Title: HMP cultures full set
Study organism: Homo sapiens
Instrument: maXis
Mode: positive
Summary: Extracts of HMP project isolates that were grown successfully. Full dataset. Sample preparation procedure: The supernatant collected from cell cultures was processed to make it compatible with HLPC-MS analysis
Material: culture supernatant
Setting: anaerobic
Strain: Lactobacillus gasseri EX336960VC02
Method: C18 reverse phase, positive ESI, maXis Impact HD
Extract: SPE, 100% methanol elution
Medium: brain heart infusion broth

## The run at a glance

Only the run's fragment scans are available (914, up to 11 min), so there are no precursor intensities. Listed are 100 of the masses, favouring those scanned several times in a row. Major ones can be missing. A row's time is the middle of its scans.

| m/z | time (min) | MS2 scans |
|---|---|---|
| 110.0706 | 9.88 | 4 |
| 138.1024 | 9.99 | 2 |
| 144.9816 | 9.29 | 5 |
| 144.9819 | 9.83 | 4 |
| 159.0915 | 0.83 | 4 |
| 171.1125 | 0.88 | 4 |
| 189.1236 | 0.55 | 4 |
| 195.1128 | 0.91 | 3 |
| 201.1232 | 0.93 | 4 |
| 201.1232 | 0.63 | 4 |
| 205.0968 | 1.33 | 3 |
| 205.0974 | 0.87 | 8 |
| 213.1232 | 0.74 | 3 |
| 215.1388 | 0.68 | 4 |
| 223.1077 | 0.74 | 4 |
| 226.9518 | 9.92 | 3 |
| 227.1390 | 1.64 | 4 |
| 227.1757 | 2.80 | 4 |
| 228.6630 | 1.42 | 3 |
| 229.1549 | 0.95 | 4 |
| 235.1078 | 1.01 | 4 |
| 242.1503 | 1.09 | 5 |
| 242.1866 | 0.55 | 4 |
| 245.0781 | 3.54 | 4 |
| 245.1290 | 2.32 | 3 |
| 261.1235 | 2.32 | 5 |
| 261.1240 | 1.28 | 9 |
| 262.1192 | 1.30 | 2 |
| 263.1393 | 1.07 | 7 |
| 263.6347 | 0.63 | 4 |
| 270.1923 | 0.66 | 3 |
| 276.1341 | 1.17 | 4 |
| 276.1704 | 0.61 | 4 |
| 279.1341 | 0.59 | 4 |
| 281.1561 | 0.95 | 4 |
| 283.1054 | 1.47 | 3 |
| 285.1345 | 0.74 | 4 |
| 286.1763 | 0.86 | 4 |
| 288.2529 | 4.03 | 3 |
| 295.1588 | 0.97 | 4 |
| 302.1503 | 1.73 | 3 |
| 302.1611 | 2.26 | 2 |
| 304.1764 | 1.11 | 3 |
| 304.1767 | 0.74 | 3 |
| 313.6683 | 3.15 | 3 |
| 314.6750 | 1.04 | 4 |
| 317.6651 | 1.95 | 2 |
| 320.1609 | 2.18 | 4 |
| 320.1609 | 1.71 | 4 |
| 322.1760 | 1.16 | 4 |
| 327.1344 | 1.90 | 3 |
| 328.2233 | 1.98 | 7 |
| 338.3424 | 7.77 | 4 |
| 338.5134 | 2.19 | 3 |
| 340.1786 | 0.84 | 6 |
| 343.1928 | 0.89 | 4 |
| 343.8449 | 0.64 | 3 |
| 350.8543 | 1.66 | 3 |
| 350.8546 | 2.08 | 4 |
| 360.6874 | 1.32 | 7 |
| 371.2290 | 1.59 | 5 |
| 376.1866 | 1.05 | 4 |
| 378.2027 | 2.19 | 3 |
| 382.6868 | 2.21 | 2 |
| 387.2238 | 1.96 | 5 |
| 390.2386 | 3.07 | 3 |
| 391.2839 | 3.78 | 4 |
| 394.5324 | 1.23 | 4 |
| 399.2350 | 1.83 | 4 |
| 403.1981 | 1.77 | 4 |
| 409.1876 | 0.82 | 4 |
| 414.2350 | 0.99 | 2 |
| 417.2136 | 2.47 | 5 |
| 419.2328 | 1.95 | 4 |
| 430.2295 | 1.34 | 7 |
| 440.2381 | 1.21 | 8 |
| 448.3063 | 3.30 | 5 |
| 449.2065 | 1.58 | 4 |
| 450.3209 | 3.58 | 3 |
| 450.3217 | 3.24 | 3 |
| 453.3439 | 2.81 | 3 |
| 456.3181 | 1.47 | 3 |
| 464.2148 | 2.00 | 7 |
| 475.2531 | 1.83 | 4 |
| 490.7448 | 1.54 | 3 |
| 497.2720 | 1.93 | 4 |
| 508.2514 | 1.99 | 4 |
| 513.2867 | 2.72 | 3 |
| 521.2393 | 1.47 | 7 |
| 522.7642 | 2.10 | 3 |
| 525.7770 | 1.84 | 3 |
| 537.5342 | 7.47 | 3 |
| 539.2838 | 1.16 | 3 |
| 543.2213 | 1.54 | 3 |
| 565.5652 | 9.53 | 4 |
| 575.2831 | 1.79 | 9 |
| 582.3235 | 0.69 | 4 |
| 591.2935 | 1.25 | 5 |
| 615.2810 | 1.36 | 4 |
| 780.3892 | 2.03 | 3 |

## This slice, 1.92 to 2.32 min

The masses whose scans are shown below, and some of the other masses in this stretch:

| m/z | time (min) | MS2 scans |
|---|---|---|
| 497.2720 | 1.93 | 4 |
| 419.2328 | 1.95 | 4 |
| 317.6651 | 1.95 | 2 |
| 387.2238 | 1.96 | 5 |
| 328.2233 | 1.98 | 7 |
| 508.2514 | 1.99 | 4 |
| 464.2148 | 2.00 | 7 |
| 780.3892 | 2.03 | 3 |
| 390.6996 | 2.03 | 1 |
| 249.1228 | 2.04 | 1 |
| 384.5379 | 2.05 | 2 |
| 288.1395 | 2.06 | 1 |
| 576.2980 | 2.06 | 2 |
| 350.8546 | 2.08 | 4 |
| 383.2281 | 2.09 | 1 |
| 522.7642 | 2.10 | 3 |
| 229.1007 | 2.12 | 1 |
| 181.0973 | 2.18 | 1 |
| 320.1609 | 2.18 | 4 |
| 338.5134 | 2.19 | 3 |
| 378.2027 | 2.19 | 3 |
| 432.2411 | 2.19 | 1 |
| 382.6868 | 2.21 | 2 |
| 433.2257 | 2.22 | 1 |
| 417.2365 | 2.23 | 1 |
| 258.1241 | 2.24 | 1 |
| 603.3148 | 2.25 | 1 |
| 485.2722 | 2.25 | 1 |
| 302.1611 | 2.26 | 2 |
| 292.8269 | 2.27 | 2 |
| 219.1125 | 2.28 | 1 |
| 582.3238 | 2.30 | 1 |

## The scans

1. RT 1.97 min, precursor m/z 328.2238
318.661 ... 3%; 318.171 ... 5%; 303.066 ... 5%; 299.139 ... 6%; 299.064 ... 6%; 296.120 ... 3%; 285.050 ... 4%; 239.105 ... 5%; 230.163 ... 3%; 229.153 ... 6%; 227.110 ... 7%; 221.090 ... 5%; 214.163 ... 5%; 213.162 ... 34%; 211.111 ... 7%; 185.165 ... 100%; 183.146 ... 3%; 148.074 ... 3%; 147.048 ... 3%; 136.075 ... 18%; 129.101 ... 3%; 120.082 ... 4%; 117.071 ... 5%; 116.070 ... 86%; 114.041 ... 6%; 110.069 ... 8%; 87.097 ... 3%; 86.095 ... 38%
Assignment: Likely formula C16H29N3O4 ([M+H]+, ion C16H30N3O4+). Confidence 0.96. Class: Carboxylic acids and derivatives.
Structure candidates for C16H29N3O4 [M+H]+, most likely first:
  17% Val-Leu-Pro, CC(C)CC(NC(=O)C(N)C(C)C)C(=O)N1CCCC1C(=O)O
  11% Val-Ile-Pro, CCC(C)C(NC(=O)C(N)C(C)C)C(=O)N1CCCC1C(=O)O
  9% Ile-Val-Pro, CCC(C)C(N)C(=O)NC(C(=O)N1CCCC1C(=O)O)C(C)C
  7% Leu-Val-Pro, CC(C)CC(N)C(=O)NC(C(=O)N1CCCC1C(=O)O)C(C)C
  56% none of these
Peak formulas, by exact mass:
  86.095 C5H12N+
  116.070 C5H10NO2+
  136.075 C8H10NO+ (loss of C8H20N2O3)
  185.165 C10H21N2O+ (loss of C6H9NO3)
  229.153 C11H21N2O3+ (loss of C5H9NO)

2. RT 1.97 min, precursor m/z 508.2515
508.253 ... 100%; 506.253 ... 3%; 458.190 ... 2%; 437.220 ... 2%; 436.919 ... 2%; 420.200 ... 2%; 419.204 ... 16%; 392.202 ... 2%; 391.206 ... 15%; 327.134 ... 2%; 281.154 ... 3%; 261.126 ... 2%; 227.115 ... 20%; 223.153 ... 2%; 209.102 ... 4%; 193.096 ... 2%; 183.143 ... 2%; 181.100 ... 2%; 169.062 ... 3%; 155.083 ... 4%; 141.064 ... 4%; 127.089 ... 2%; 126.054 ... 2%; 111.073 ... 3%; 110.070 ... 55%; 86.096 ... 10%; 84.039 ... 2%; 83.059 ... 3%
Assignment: Likely formula C22H33N7O7 ([M+H]+, ion C22H34N7O7+). Confidence 0.89. Class: Polypeptides.
Structure candidates for C22H33N7O7 [M+H]+, most likely first:
  7% CC(C)CC(NC(=O)CNC(=O)C1CCC(=O)N1)C(=O)NC(Cc1cnc[nH]1)C(=O)NC(C)C(=O)O (in silico)
  5% CCC(C)C(NC(=O)CNC(=O)C1CCC(=O)N1)C(=O)NC(Cc1cnc[nH]1)C(=O)NC(C)C(=O)O (in silico)
  88% none of these
Peak formulas, by exact mass:
  83.059 C4H7N2+
  86.096 C5H12N+
  110.070 C5H8N3+
  141.064 C6H9N2O2+
  181.100 C14H13+
  391.206 C18H27N6O4+ (loss of C4H7NO3)
  419.204 C19H27N6O5+ (loss of C3H7NO2)
  508.253 C22H34N7O7+ (precursor)

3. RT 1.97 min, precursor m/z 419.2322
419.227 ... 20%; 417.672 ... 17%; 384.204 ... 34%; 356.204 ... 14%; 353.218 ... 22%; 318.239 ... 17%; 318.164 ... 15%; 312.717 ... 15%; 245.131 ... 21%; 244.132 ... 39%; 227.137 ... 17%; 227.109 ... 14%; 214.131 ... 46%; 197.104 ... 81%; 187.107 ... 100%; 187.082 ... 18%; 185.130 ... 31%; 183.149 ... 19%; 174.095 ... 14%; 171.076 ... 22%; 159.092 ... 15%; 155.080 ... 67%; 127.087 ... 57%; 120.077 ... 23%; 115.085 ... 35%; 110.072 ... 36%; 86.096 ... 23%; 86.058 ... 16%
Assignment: Low-mass fragments fit 115.085 C5H11N2O+, 86.096 C5H12N+. Possible markers: 86.096 (leucine or isoleucine immonium). Formula: undetermined. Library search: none.

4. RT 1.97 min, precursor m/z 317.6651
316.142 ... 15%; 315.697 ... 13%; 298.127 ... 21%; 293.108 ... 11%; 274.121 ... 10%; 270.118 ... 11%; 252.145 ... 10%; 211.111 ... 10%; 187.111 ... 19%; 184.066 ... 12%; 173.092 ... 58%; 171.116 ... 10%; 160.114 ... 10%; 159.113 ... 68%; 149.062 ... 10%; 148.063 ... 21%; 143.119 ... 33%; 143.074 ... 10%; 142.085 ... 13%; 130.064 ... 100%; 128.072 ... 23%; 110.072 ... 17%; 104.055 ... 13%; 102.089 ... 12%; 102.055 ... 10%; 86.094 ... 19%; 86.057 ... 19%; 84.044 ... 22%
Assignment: Low-mass fragments fit 102.055 C4H8NO2+, 84.044 C4H6NO+. Possible markers: 84.044 (glutamate or glutamine fragment). Formula: undetermined. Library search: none.

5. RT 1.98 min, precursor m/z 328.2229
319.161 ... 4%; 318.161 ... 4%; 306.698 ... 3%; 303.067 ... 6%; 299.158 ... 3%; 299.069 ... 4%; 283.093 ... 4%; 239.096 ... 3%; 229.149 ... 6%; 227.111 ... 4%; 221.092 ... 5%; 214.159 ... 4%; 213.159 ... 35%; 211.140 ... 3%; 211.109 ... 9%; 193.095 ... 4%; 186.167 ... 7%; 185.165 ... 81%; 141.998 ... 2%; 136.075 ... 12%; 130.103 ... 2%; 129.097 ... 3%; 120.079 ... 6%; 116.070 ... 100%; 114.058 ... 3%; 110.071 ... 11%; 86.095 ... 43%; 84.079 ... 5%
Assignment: Likely formula C16H29N3O4 ([M+H]+, ion C16H30N3O4+). Confidence 0.96.
Structure candidates for C16H29N3O4 [M+H]+, most likely first:
  29% Val-Leu-Pro, CC(C)CC(NC(=O)C(N)C(C)C)C(=O)N1CCCC1C(=O)O
  14% Val-Ile-Pro, CCC(C)C(NC(=O)C(N)C(C)C)C(=O)N1CCCC1C(=O)O
  6% Ile-Val-Pro, CCC(C)C(N)C(=O)NC(C(=O)N1CCCC1C(=O)O)C(C)C
  5% Leu-Val-Pro, CC(C)CC(N)C(=O)NC(C(=O)N1CCCC1C(=O)O)C(C)C
  46% none of these
Peak formulas, by exact mass:
  86.095 C5H12N+
  110.071 C5H8N3+
  116.070 C5H10NO2+
  136.075 C8H10NO+ (loss of C8H20N2O3)
  185.165 C10H21N2O+ (loss of C6H9NO3)
  213.159 C11H21N2O2+ (loss of C5H9NO2)

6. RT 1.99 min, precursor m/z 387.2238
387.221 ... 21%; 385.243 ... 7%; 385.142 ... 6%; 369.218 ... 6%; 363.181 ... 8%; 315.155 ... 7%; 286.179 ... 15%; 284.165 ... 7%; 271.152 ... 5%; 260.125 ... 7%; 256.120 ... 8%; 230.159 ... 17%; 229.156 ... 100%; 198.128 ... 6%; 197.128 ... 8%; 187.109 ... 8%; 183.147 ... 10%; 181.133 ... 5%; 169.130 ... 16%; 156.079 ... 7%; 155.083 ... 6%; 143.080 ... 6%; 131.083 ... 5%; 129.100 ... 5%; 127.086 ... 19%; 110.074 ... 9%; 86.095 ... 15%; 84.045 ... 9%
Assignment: Ion formula probably C17H31N4O6+. Confidence 0.58.
Peak formulas, by exact mass:
  84.045 C4H6NO+
  86.095 C5H12N+
  127.086 C6H11N2O+
  143.080 C6H11N2O2+
  156.079 C11H10N+
  181.133 C10H17N2O+
  197.128 C10H17N2O2+ (loss of C7H14N2O4)
  198.128 C14H16N+
  260.125 C15H18NO3+
  286.179 C16H22N4O+•
  315.155 C14H23N2O6+ (loss of C3H8N2)
  387.221 C17H31N4O6+ (precursor)

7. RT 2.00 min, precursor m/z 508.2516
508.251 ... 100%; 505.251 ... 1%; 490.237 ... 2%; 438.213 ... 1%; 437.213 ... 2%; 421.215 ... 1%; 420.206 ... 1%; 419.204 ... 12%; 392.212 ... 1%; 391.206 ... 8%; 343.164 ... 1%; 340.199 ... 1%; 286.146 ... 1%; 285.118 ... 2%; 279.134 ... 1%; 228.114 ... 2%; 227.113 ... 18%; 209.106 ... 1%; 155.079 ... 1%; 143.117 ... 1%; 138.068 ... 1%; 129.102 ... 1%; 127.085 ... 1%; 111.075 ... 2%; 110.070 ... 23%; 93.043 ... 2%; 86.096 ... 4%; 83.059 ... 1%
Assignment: Likely formula C22H33N7O7 ([M+H]+, ion C22H34N7O7+). Confidence 0.87.
Structure candidates for C22H33N7O7 [M+H]+, most likely first:
  12% CC(C)CC(NC(=O)CNC(=O)C1CCC(=O)N1)C(=O)NC(Cc1cnc[nH]1)C(=O)NC(C)C(=O)O (in silico)
  7% CCC(C)C(NC(=O)CNC(=O)C1CCC(=O)N1)C(=O)NC(Cc1cnc[nH]1)C(=O)NC(C)C(=O)O (in silico)
  81% none of these
Peak formulas, by exact mass:
  83.059 C4H7N2+
  86.096 C5H12N+
  93.043 C5H5N2+
  110.070 C5H8N3+
  129.102 C6H13N2O+
  143.117 C7H15N2O+
  209.106 C14H13N2+
  285.118 C11H17N4O5+
  391.206 C18H27N6O4+ (loss of C4H7NO3)
  419.204 C19H27N6O5+ (loss of C3H7NO2)
  437.213 C19H29N6O6+ (loss of C3H5NO)
  490.237 C22H32N7O6+ (loss of H2O)
  508.251 C22H34N7O7+ (precursor)

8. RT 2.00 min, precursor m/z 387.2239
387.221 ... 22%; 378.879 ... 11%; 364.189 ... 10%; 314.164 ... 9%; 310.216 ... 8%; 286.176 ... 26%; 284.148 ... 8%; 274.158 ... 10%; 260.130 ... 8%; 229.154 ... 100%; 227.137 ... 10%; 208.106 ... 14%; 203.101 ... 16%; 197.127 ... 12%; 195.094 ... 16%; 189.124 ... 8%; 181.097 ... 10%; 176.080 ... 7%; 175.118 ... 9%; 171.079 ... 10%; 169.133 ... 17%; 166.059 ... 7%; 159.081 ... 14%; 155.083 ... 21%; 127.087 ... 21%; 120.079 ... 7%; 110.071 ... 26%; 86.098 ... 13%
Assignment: Ion formula probably C17H31N4O6+. Confidence 0.60.
Peak formulas, by exact mass:
  110.071 C5H8N3+
  127.087 C6H11N2O+
  159.081 C11H11O+
  166.059 C7H8N3O2+
  169.133 C9H17N2O+
  171.079 C12H11O+
  175.118 C6H15N4O2+
  176.080 C9H10N3O+
  181.097 C9H13N2O2+
  197.127 C10H17N2O2+ (loss of C7H14N2O4)
  203.101 C8H15N2O4+ (loss of C9H16N2O2)
  208.106 C10H14N3O2+ (loss of C7H17NO4)
  227.137 C11H19N2O3+ (loss of C6H12N2O3)
  229.154 C11H21N2O3+ (loss of C6H10N2O3)
  284.148 C14H22NO5+ (loss of C3H9N3O)
  286.176 C13H24N3O4+ (loss of C4H7NO2)
  387.221 C17H31N4O6+ (precursor)

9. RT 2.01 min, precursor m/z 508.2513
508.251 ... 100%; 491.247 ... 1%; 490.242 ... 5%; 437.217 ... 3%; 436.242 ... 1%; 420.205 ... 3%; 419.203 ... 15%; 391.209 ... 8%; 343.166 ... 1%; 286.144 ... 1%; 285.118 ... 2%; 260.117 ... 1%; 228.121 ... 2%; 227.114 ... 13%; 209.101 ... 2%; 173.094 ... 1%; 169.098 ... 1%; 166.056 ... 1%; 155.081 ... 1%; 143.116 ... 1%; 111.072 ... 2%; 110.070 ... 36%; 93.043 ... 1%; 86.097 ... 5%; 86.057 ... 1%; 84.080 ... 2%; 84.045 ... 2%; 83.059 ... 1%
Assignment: Likely formula C22H33N7O7 ([M+H]+, ion C22H34N7O7+). Confidence 0.90.
Structure candidates for C22H33N7O7 [M+H]+, most likely first:
  21% CCC(C)C(NC(=O)CNC(=O)C1CCC(=O)N1)C(=O)NC(Cc1cnc[nH]1)C(=O)NC(C)C(=O)O (in silico)
  79% none of these
Peak formulas, by exact mass:
  84.045 C4H6NO+
  84.080 C5H10N+
  86.097 C5H12N+
  110.070 C5H8N3+
  155.081 C7H11N2O2+
  209.101 C8H17O6+
  285.118 C11H17N4O5+
  391.209 C18H27N6O4+ (loss of C4H7NO3)
  419.203 C19H27N6O5+ (loss of C3H7NO2)
  490.242 C22H32N7O6+ (loss of H2O)
  508.251 C22H34N7O7+ (precursor)

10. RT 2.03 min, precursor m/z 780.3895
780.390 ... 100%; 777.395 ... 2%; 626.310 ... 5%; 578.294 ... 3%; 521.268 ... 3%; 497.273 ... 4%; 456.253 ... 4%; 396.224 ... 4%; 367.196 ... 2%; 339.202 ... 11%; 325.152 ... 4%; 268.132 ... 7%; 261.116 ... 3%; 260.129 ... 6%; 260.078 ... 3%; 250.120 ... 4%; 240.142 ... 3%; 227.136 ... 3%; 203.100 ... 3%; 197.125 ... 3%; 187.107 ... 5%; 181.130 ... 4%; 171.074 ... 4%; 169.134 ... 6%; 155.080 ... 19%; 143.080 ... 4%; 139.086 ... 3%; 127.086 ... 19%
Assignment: Likely formula C34H53N9O12 ([M+H]+, ion C34H54N9O12+). Confidence 0.89. Class: Polypeptides.
Peak formulas, by exact mass:
  127.086 C6H11N2O+
  139.086 C7H11N2O+
  143.080 C6H11N2O2+
  155.080 C5H9N5O+•
  169.134 C9H17N2O+
  181.130 C8H15N5+•
  187.107 C8H15N2O3+
  780.390 C34H54N9O12+ (precursor)

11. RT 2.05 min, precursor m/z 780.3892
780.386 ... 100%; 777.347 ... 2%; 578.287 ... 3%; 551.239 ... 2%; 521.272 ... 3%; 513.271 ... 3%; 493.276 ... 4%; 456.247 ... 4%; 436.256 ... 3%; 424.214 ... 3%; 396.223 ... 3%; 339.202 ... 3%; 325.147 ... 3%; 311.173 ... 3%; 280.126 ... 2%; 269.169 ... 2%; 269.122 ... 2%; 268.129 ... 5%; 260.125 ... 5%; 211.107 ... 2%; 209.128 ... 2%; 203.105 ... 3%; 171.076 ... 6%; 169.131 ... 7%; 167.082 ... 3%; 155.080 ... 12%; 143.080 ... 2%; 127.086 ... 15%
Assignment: Likely formula C34H53N9O12 ([M+H]+, ion C34H54N9O12+). Confidence 0.89.
Peak formulas, by exact mass:
  127.086 C6H11N2O+
  155.080 C7H11N2O2+
  167.082 C8H11N2O2+
  171.076 C7H11N2O3+
  203.105 C13H15O2+
  209.128 C11H17N2O2+
  211.107 C10H15N2O3+
  551.239 C19H35N8O11+
  780.386 C34H54N9O12+ (precursor)

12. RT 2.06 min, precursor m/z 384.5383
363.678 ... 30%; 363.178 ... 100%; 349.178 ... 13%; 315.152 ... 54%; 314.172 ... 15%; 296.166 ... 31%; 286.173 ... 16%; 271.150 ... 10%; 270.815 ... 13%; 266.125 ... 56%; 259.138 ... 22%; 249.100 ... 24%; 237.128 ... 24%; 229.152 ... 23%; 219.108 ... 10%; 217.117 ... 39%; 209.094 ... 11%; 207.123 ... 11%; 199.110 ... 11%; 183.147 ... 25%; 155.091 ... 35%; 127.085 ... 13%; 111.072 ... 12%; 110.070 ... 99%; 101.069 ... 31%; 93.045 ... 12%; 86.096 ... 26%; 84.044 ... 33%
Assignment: Low-mass fragments fit 86.096 C5H12N+, 84.044 C4H6NO+. Possible markers: 86.096 (leucine or isoleucine immonium), 84.044 (glutamate or glutamine fragment). Formula: undetermined. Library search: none.

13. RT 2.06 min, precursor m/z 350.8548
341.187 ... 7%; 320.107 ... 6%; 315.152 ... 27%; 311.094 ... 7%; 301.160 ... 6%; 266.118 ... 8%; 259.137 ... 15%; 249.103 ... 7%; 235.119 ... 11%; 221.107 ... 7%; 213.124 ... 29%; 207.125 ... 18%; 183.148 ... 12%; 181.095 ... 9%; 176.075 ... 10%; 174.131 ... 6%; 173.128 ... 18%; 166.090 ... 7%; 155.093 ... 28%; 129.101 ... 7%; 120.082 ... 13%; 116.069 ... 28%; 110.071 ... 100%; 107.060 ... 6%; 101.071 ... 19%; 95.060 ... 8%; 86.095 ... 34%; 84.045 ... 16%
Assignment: Low-mass fragments fit 107.060 C6H7N2+, 101.071 C4H9N2O+, 95.060 C5H7N2+, 86.095 C5H12N+, 84.045 C4H6NO+. Possible markers: 86.095 (leucine or isoleucine immonium), 84.045 (glutamate or glutamine fragment). Formula: undetermined. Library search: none.

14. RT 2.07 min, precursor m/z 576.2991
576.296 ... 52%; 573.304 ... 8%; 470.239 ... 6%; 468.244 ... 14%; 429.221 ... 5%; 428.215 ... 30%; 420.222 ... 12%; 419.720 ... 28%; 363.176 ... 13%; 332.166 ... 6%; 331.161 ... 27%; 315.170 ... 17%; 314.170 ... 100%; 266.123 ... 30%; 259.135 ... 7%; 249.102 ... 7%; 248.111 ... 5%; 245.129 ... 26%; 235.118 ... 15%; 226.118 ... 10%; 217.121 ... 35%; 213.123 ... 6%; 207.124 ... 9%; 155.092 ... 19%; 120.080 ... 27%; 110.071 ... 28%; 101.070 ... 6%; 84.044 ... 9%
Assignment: Ion formula probably C28H42N5O8+. A better scan would help confirm this. Confidence 0.72.
Peak formulas, by exact mass:
  84.044 C4H6NO+
  101.070 C4H9N2O+
  110.071 C5H8N3+
  155.092 C6H11N4O+
  207.124 C10H15N4O+
  213.123 C10H17N2O3+
  217.121 C14H17O2+
  226.118 C10H16N3O3+
  245.129 C14H17N2O2+
  248.111 C10H18NO6+
  249.102 C16H13N2O+
  314.170 C14H24N3O5+
  315.170 C18H23N2O3+
  331.161 C13H23N4O6+
  420.222 C20H30N5O5+ (loss of C8H12O3)
  468.244 C21H34N5O7+ (loss of C7H8O)
  470.239 C24H32N5O5+ (loss of C4H10O3)
  576.296 C28H42N5O8+ (precursor)

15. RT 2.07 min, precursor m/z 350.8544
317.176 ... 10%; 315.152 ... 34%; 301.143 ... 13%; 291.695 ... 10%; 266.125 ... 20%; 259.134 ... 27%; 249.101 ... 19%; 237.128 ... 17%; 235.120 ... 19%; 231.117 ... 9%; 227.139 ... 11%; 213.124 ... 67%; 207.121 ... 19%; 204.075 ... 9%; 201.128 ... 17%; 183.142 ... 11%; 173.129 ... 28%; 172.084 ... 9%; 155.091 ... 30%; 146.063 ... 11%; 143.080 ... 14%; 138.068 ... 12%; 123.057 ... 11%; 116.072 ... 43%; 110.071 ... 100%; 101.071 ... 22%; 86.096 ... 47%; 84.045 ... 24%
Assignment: Low-mass fragments fit 101.071 C4H9N2O+, 86.096 C5H12N+, 84.045 C4H6NO+. Possible markers: 86.096 (leucine or isoleucine immonium), 84.045 (glutamate or glutamine fragment). Formula: undetermined. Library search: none.

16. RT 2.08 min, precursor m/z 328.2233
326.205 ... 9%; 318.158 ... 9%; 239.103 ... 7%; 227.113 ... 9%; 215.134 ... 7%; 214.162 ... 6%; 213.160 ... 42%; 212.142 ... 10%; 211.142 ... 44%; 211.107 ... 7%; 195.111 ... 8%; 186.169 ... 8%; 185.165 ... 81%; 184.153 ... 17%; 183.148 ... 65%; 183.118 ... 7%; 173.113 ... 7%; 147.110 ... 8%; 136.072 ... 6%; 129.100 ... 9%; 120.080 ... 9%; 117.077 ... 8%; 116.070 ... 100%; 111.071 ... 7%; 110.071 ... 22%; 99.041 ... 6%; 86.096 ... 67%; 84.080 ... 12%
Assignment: Likely formula C16H29N3O4 ([M+H]+, ion C16H30N3O4+). Confidence 0.97.
Structure candidates for C16H29N3O4 [M+H]+, most likely first:
  29% Val-Leu-Pro, CC(C)CC(NC(=O)C(N)C(C)C)C(=O)N1CCCC1C(=O)O
  15% Val-Ile-Pro, CCC(C)C(NC(=O)C(N)C(C)C)C(=O)N1CCCC1C(=O)O
  3% Ile-Val-Pro, CCC(C)C(N)C(=O)NC(C(=O)N1CCCC1C(=O)O)C(C)C
  3% Leu-Val-Pro, CC(C)CC(N)C(=O)NC(C(=O)N1CCCC1C(=O)O)C(C)C
  50% none of these
Peak formulas, by exact mass:
  84.080 C5H10N+
  86.096 C5H12N+
  110.071 C5H8N3+
  116.070 C5H10NO2+
  183.148 C10H19N2O+ (loss of C6H11NO3)
  185.165 C10H21N2O+ (loss of C6H9NO3)
  195.111 C10H15N2O2+ (loss of C6H15NO2)
  211.107 C10H15N2O3+ (loss of C6H15NO)
  211.142 C11H19N2O2+ (loss of C5H11NO2)
  212.142 C15H18N+
  213.160 C11H21N2O2+ (loss of C5H9NO2)

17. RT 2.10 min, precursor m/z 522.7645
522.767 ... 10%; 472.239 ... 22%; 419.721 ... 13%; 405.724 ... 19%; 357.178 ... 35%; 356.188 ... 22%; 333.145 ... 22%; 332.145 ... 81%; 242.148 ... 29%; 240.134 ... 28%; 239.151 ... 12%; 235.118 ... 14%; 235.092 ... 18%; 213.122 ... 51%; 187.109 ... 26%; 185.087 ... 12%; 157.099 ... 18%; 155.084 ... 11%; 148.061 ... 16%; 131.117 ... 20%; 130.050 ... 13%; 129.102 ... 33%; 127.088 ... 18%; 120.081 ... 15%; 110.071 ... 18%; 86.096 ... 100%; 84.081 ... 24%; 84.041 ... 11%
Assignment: Low-mass fragments fit 86.096 C5H12N+, 84.081 C5H10N+. Possible markers: 86.096 (leucine or isoleucine immonium), 84.081 (lysine or pipecolate immonium). Formula: undetermined. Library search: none.

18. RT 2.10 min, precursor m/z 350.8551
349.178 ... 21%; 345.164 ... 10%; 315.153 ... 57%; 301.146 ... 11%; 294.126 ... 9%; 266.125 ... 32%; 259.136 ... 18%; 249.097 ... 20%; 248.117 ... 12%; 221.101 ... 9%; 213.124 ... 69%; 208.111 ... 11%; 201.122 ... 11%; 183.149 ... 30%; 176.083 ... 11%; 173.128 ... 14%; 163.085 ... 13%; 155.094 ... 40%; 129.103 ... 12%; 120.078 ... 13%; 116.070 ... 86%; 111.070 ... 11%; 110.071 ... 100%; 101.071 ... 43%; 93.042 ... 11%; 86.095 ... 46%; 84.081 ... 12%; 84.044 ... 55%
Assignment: Low-mass fragments fit 129.103 C6H13N2O+, 116.070 C5H10NO2+, 101.071 C4H9N2O+, 86.095 C5H12N+, 84.081 C5H10N+, 84.044 C4H6NO+. Possible markers: 86.095 (leucine or isoleucine immonium), 84.044 (glutamate or glutamine fragment). Formula: undetermined. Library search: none.

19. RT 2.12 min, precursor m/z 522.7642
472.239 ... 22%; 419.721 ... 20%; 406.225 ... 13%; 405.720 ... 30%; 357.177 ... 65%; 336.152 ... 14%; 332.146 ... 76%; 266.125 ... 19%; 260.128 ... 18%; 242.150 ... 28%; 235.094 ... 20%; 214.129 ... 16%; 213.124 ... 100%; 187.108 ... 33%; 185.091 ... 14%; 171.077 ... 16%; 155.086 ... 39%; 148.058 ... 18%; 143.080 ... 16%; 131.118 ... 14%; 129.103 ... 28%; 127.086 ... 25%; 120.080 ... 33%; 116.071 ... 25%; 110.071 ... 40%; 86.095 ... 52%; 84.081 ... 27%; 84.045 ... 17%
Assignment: Low-mass fragments fit 131.118 C6H15N2O+, 129.103 C6H13N2O+, 116.071 C5H10NO2+, 86.095 C5H12N+, 84.081 C5H10N+, 84.045 C4H6NO+. Possible markers: 86.095 (leucine or isoleucine immonium), 84.081 (lysine or pipecolate immonium), 84.045 (glutamate or glutamine fragment). Formula: undetermined. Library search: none.

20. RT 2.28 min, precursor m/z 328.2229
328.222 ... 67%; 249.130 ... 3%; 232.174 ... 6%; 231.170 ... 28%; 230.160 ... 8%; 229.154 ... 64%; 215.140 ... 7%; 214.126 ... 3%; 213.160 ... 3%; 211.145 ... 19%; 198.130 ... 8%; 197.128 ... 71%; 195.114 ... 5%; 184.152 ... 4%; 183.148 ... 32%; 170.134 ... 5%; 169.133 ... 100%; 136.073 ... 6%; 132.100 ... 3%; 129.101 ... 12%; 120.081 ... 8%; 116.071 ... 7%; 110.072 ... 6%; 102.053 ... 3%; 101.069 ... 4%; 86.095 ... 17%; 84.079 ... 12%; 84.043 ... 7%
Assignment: Likely formula C16H29N3O4 ([M+H]+, ion C16H30N3O4+). Confidence 0.95.
Peak formulas, by exact mass:
  84.043 C4H6NO+
  86.095 C5H12N+
  101.069 C4H9N2O+
  116.071 C5H10NO2+
  129.101 C6H13N2O+ (loss of C10H17NO3)
  169.133 C9H17N2O+ (loss of C7H13NO3)
  183.148 C10H19N2O+ (loss of C6H11NO3)
  197.128 C10H17N2O2+ (loss of C6H13NO2)
  211.145 C11H19N2O2+ (loss of C5H11NO2)
  229.154 C11H21N2O3+ (loss of C5H9NO)
  231.170 C11H23N2O3+ (loss of C5H7NO)
  328.222 C16H30N3O4+ (precursor)

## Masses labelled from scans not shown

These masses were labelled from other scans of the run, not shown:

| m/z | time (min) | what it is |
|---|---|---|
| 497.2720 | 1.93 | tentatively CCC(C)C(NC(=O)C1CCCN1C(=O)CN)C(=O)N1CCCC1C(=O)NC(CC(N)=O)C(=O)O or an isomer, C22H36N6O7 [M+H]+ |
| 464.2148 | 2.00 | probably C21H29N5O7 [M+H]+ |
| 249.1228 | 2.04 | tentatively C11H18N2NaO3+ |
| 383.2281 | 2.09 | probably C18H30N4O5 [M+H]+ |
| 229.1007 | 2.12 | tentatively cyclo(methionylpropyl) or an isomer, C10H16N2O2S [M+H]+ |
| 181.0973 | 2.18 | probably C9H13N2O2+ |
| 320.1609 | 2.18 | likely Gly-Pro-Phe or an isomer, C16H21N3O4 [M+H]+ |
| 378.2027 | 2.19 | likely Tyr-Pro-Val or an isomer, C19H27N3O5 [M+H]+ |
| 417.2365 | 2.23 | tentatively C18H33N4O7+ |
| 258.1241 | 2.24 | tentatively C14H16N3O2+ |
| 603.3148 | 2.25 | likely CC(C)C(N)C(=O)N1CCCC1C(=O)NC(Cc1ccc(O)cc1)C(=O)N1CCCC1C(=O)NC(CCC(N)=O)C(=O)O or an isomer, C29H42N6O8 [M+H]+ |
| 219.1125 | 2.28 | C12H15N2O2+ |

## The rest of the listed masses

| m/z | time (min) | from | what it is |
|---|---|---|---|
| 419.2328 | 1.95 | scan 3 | no label |
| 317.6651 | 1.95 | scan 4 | no label |
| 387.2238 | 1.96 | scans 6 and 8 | tentatively C17H31N4O6+ |
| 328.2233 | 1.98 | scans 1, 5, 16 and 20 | probably C16H29N3O4 [M+H]+ |
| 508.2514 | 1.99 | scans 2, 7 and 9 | probably C22H33N7O7 [M+H]+ |
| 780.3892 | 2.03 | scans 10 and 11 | probably C34H53N9O12 [M+H]+ |
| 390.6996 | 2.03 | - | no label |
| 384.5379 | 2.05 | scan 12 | no label |
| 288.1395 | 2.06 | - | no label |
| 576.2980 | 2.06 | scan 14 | tentatively C28H42N5O8+ |
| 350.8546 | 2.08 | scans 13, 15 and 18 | no label |
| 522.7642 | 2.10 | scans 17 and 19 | no label |
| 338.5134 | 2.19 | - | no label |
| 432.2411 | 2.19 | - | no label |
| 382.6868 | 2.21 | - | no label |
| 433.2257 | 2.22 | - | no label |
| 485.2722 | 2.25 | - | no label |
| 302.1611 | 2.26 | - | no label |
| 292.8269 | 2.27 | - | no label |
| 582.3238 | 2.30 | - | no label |